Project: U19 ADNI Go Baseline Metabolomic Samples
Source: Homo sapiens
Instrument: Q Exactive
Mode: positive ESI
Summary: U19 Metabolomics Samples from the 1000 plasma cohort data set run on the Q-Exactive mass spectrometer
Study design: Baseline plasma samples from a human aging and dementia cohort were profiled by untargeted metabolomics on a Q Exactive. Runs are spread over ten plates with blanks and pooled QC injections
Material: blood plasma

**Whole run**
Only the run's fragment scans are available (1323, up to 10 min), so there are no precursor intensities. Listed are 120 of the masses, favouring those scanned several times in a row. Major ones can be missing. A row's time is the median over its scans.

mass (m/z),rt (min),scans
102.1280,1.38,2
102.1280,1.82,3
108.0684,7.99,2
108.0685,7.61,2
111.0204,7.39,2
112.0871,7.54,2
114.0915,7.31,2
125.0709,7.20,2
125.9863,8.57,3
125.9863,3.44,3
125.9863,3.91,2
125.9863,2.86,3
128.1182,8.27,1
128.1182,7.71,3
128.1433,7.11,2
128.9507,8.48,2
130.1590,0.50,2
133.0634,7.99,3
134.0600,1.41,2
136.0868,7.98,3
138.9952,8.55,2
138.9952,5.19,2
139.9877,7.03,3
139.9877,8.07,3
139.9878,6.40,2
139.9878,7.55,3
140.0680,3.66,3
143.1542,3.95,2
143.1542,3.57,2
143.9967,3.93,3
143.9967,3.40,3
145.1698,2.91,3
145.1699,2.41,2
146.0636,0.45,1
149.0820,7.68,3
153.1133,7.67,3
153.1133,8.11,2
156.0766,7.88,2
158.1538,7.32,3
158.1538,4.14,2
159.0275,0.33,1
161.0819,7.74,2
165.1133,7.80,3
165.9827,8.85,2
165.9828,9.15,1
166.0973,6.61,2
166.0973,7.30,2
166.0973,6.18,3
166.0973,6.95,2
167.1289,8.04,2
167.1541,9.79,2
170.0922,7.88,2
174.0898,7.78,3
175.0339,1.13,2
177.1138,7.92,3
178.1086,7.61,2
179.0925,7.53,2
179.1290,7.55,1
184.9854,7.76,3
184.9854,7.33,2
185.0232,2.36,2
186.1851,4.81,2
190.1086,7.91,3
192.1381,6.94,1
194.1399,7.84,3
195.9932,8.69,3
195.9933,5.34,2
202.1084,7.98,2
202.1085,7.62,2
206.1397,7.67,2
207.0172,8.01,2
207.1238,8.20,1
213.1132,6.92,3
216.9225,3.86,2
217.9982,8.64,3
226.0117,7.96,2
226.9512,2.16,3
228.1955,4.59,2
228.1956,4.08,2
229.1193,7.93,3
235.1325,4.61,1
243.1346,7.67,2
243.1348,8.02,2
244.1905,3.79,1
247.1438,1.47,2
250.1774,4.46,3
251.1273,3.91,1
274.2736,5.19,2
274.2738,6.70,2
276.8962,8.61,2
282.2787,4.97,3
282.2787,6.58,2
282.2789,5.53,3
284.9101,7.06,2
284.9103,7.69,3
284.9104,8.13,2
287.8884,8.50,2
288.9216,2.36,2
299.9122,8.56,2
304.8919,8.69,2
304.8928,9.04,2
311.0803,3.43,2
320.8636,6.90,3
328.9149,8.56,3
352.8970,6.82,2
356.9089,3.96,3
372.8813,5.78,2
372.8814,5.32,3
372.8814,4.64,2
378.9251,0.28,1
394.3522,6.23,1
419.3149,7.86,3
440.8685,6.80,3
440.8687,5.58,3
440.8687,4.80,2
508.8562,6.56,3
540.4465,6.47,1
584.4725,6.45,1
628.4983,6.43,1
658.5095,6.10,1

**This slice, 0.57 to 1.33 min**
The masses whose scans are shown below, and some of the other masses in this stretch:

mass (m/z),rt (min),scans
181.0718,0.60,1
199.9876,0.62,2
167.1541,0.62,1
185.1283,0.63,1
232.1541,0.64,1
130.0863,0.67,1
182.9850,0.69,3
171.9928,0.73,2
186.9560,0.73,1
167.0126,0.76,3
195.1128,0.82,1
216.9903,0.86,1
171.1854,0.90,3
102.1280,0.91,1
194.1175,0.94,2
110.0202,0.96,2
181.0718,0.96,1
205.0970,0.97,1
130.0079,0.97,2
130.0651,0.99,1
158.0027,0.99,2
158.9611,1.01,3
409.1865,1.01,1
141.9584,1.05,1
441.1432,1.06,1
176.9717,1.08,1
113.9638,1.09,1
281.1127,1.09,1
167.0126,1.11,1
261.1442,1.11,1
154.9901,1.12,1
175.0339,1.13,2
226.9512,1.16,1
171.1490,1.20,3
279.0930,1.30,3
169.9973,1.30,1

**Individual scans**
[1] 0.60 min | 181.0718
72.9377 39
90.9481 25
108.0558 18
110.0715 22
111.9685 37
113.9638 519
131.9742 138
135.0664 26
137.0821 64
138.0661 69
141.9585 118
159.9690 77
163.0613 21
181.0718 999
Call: Composition C7H9N4O2+; not identified further.

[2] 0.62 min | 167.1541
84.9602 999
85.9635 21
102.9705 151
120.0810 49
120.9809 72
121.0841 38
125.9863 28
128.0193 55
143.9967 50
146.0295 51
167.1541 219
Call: Tentative composition C10H19N2+. This spectrum alone may not be enough to confirm it. Much of the strong signal is not assigned to this ion.

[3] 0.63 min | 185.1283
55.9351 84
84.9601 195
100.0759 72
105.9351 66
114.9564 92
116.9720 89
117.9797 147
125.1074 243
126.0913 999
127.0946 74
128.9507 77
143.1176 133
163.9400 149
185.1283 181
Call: Tentatively N-[3-(2-oxopyrrolidin-1-yl)propyl]acetamide, CC(=O)NCCCN1CCCC1=O (C9H16N2O2, [M+H]+). Confidence 0.50.
Chance of each structure for C9H16N2O2 [M+H]+: N-[3-(2-oxopyrrolidin-1-yl)propyl]acetamide, CC(=O)NCCCN1CCCC1=O: 0.50; not listed: 0.50
Fragment ions: 100.0759 = C5H10NO+ (C4H7NO lost); 125.1074 = C7H13N2+ (C2H4O2 lost); 126.0913 = C7H12NO+ (C2H5NO lost); 143.1176 = C7H15N2O+ (C2H2O lost); 185.1283 = precursor

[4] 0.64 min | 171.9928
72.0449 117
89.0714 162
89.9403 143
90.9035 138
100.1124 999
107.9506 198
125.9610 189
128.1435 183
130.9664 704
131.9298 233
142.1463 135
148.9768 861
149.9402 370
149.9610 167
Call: Reads as inorganic or metal-containing ion. Confidence 0.80.

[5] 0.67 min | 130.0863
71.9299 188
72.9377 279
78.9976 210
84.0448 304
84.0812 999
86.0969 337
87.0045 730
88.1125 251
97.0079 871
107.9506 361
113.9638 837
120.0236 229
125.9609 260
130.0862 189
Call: Ion C6H12NO2+, likely [M+H]+ of C6H11NO2; structure open. Much of the strong signal is not assigned to this ion.

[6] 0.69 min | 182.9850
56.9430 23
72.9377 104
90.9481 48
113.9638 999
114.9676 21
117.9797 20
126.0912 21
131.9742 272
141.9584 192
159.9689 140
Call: Reads as inorganic or metal-containing ion. Confidence 0.80.

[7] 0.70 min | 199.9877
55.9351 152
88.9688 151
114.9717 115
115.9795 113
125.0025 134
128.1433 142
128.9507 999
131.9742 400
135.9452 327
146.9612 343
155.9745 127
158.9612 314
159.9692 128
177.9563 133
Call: Reads as inorganic or metal-containing ion. Confidence 0.80.

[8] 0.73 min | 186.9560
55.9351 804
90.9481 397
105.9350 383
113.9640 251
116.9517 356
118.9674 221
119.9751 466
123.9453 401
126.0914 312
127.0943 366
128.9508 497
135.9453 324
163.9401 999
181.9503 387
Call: Reads as inorganic or metal-containing ion. Confidence 0.80.

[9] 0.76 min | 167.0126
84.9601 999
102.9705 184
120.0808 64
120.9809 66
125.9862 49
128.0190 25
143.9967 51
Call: Reads as inorganic or metal-containing ion. Confidence 0.80.

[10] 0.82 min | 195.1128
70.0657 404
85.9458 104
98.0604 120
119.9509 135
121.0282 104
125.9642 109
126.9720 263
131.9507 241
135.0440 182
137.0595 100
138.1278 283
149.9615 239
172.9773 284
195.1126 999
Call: Tentative composition C10H15N2O2+.

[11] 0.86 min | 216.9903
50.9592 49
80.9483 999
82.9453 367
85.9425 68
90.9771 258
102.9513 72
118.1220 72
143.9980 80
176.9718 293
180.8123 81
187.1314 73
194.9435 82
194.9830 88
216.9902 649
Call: Reads as inorganic or metal-containing ion. Confidence 0.65.

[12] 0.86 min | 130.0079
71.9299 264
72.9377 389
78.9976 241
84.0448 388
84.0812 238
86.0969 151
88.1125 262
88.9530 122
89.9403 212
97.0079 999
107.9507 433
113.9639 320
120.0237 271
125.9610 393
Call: No confident match or formula.

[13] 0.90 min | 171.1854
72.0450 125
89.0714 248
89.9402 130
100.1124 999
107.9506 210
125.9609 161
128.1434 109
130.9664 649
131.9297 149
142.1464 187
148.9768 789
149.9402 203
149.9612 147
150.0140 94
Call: Ion C10H23N2+, likely [M+H]+ of C10H22N2; structure open. Much of the strong signal is not assigned to this ion.

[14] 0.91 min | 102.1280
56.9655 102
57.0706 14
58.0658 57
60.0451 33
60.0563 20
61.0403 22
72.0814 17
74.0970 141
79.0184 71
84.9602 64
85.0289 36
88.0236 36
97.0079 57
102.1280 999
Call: Tentatively Triethylamine, CCN(CC)CC (C6H15N, [M+H]+).

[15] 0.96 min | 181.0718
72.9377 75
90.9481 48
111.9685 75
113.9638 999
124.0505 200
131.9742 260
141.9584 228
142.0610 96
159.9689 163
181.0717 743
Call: Composition C7H9N4O2+; not identified further. Much of the strong signal is not assigned to this ion.

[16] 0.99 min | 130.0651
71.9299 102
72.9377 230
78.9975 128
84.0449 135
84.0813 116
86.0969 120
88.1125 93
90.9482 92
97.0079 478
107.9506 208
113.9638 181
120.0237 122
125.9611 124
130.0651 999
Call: Tentative composition C9H8N+. May be an in-source fragment. Much of the strong signal is not assigned to this ion.

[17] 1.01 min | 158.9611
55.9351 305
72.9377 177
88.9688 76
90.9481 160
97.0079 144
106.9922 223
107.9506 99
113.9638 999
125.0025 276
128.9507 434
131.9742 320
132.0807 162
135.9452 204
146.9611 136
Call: Reads as inorganic or metal-containing ion. Confidence 0.80.

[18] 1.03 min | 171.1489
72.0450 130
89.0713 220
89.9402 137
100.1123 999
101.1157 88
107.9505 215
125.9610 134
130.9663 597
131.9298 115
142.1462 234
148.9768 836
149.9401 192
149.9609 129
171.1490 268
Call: Ion C9H19N2O+, likely [M+H]+ of C9H18N2O; structure open. Much of the strong signal is not assigned to this ion.

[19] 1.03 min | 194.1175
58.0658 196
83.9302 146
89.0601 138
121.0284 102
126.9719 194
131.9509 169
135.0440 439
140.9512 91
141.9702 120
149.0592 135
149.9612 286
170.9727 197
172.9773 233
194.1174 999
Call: Composition C11H16NO2+; not identified further. This scan alone may not settle the call.

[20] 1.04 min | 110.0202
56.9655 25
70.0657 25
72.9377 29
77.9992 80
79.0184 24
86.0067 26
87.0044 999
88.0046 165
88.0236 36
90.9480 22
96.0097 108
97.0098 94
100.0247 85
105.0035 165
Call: Reads as inorganic or metal-containing ion. Confidence 0.91.

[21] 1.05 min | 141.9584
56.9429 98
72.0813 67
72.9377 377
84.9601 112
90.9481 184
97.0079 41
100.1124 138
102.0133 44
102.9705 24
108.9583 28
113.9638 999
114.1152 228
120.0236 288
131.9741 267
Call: Reads as inorganic or metal-containing ion. Confidence 0.80.

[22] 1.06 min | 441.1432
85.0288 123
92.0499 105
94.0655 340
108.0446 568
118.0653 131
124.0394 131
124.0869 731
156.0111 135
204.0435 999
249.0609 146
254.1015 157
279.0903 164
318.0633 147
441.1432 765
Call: Likely Cc1cc(C)nc(NS(=O)(=O)c2ccc(NC3OC(CO)C(O)C(O)C3O)cc2)n1 (C18H24N4O7S, [M+H]+). Confidence 0.72.
Chance of each structure for C18H24N4O7S [M+H]+: Cc1cc(C)nc(NS(=O)(=O)c2ccc(NC3OC(CO)C(O)C(O)C3O)cc2)n1: 0.72; not listed: 0.28
Fragment ions: 85.0288 = C4H5O2+; 92.0499 = C6H6N+; 94.0655 = C6H8N+; 108.0446 = C6H6NO+; 118.0653 = C8H8N+; 124.0394 = C6H6NO2+; 124.0869 = C6H10N3+ (*Nc1nc(C)cc(C)n1); 156.0111 = C6H6NO2S+; 254.1015 = C12H16NO5+ (*c1ccc(NC2OC(CO)C(O)C(O)C2O)cc1); 279.0903 = C12H15N4O2S+ (*Nc1ccc(S(=O)(=O)Nc2nc(C)cc(C)n2)cc1); 318.0633 = C12H16NO7S+ (*S(=O)(=O)c1ccc(NC2OC(CO)C(O)C(O)C2O)cc1); 441.1432 = precursor

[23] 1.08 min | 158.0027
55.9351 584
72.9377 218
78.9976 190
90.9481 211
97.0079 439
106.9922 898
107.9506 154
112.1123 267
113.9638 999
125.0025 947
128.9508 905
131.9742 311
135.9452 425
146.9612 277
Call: Reads as inorganic or metal-containing ion. Confidence 0.80.

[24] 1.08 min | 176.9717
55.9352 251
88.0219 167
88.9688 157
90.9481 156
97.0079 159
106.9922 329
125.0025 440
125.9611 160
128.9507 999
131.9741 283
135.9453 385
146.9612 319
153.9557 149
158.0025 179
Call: Reads as inorganic or metal-containing ion. Confidence 0.80.

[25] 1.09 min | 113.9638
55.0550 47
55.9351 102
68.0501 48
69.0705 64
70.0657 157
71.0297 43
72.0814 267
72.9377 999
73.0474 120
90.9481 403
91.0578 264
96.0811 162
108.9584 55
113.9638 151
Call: Likely iron adduct ion: FeC2H4NO+. Confidence 0.97.

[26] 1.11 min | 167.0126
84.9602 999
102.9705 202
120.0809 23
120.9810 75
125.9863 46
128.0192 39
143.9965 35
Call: Reads as inorganic or metal-containing ion. Confidence 0.80.

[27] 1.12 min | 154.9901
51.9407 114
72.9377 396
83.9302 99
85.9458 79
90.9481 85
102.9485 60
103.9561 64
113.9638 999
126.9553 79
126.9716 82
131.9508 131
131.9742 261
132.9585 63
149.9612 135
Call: Reads as inorganic or metal-containing ion. Confidence 0.80.

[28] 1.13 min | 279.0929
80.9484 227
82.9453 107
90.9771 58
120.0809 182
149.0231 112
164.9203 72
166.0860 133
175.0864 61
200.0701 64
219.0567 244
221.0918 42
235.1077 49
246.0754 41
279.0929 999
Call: Small ions: 120.0809 C8H10N+. Commonly read as 120.0809 (phenylalanine immonium), though other structures fit.

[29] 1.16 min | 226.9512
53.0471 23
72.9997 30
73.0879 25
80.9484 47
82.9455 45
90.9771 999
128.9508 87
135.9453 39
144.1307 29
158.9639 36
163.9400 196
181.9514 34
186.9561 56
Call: Reads as salt cluster ion. Confidence 0.80.

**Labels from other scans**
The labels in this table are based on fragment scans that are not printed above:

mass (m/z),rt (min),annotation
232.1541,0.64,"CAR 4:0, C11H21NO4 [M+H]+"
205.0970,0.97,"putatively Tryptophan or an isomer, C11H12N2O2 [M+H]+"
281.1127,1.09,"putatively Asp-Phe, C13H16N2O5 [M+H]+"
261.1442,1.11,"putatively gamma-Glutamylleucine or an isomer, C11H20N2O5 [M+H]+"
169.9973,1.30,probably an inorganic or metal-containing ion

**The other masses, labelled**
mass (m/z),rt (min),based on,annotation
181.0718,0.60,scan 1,probably C7H9N4O2+
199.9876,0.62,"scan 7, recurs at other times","probably an inorganic or metal-containing ion (perhaps background, or a peak's tail)"
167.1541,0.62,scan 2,tentatively C10H19N2+ (the spectrum may be mixed)
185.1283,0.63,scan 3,"tentatively N-[3-(2-oxopyrrolidin-1-yl)propyl]acetamide, C9H16N2O2 [M+H]+"
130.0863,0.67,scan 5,probably C6H11NO2 [M+H]+ (the spectrum may be mixed)
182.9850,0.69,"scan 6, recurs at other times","probably an inorganic or metal-containing ion (perhaps background, or a peak's tail)"
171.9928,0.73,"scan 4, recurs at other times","probably an inorganic or metal-containing ion (perhaps background, or a peak's tail)"
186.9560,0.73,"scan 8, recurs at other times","probably an inorganic or metal-containing ion (perhaps background, or a peak's tail)"
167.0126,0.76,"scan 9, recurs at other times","probably an inorganic or metal-containing ion (perhaps background, or a peak's tail)"
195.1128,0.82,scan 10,tentatively C10H15N2O2+
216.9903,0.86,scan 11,probably an inorganic or metal-containing ion
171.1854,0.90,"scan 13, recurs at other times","probably C10H22N2 [M+H]+ (the spectrum may be mixed) (perhaps background, or a peak's tail)"
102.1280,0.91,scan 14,"tentatively Triethylamine, C6H15N [M+H]+, usually a lab contaminant"
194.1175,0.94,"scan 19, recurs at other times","probably C11H16NO2+ (perhaps background, or a peak's tail)"
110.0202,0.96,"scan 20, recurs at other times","probably an inorganic or metal-containing ion (perhaps background, or a peak's tail)"
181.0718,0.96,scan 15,probably C7H9N4O2+ (the spectrum may be mixed)
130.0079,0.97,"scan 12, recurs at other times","not assigned (perhaps background, or a peak's tail)"
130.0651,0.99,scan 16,tentatively C9H8N+ (the spectrum may be mixed)
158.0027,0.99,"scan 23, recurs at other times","probably an inorganic or metal-containing ion (perhaps background, or a peak's tail)"
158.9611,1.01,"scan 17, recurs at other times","probably an inorganic or metal-containing ion (perhaps background, or a peak's tail)"
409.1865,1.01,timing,probably [2M+H]+ of the molecule that gives 205.0970 (putatively Tryptophan or an isomer)
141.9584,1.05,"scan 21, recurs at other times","probably an inorganic or metal-containing ion (perhaps background, or a peak's tail)"
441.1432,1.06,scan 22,"likely Cc1cc(C)nc(NS(=O)(=O)c2ccc(NC3OC(CO)C(O)C(O)C3O)cc2)n1, C18H24N4O7S [M+H]+"
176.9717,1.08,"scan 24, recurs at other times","probably an inorganic or metal-containing ion (perhaps background, or a peak's tail)"
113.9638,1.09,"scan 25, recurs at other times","probably an iron adduct ion (perhaps background, or a peak's tail)"
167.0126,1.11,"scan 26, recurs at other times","probably an inorganic or metal-containing ion (perhaps background, or a peak's tail)"
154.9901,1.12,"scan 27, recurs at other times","probably an inorganic or metal-containing ion (perhaps background, or a peak's tail)"
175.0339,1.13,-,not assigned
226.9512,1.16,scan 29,probably a salt cluster ion
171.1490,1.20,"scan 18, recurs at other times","probably C9H18N2O [M+H]+ (the spectrum may be mixed) (perhaps background, or a peak's tail)"
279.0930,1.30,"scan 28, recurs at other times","not assigned (perhaps background, or a peak's tail)"

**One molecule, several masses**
- At 0.97 min, 2 masses probably come from one molecule, putatively Tryptophan or an isomer (C11H12N2O2): 205.0970 [M+H]+ and 409.1865 [2M+H]+.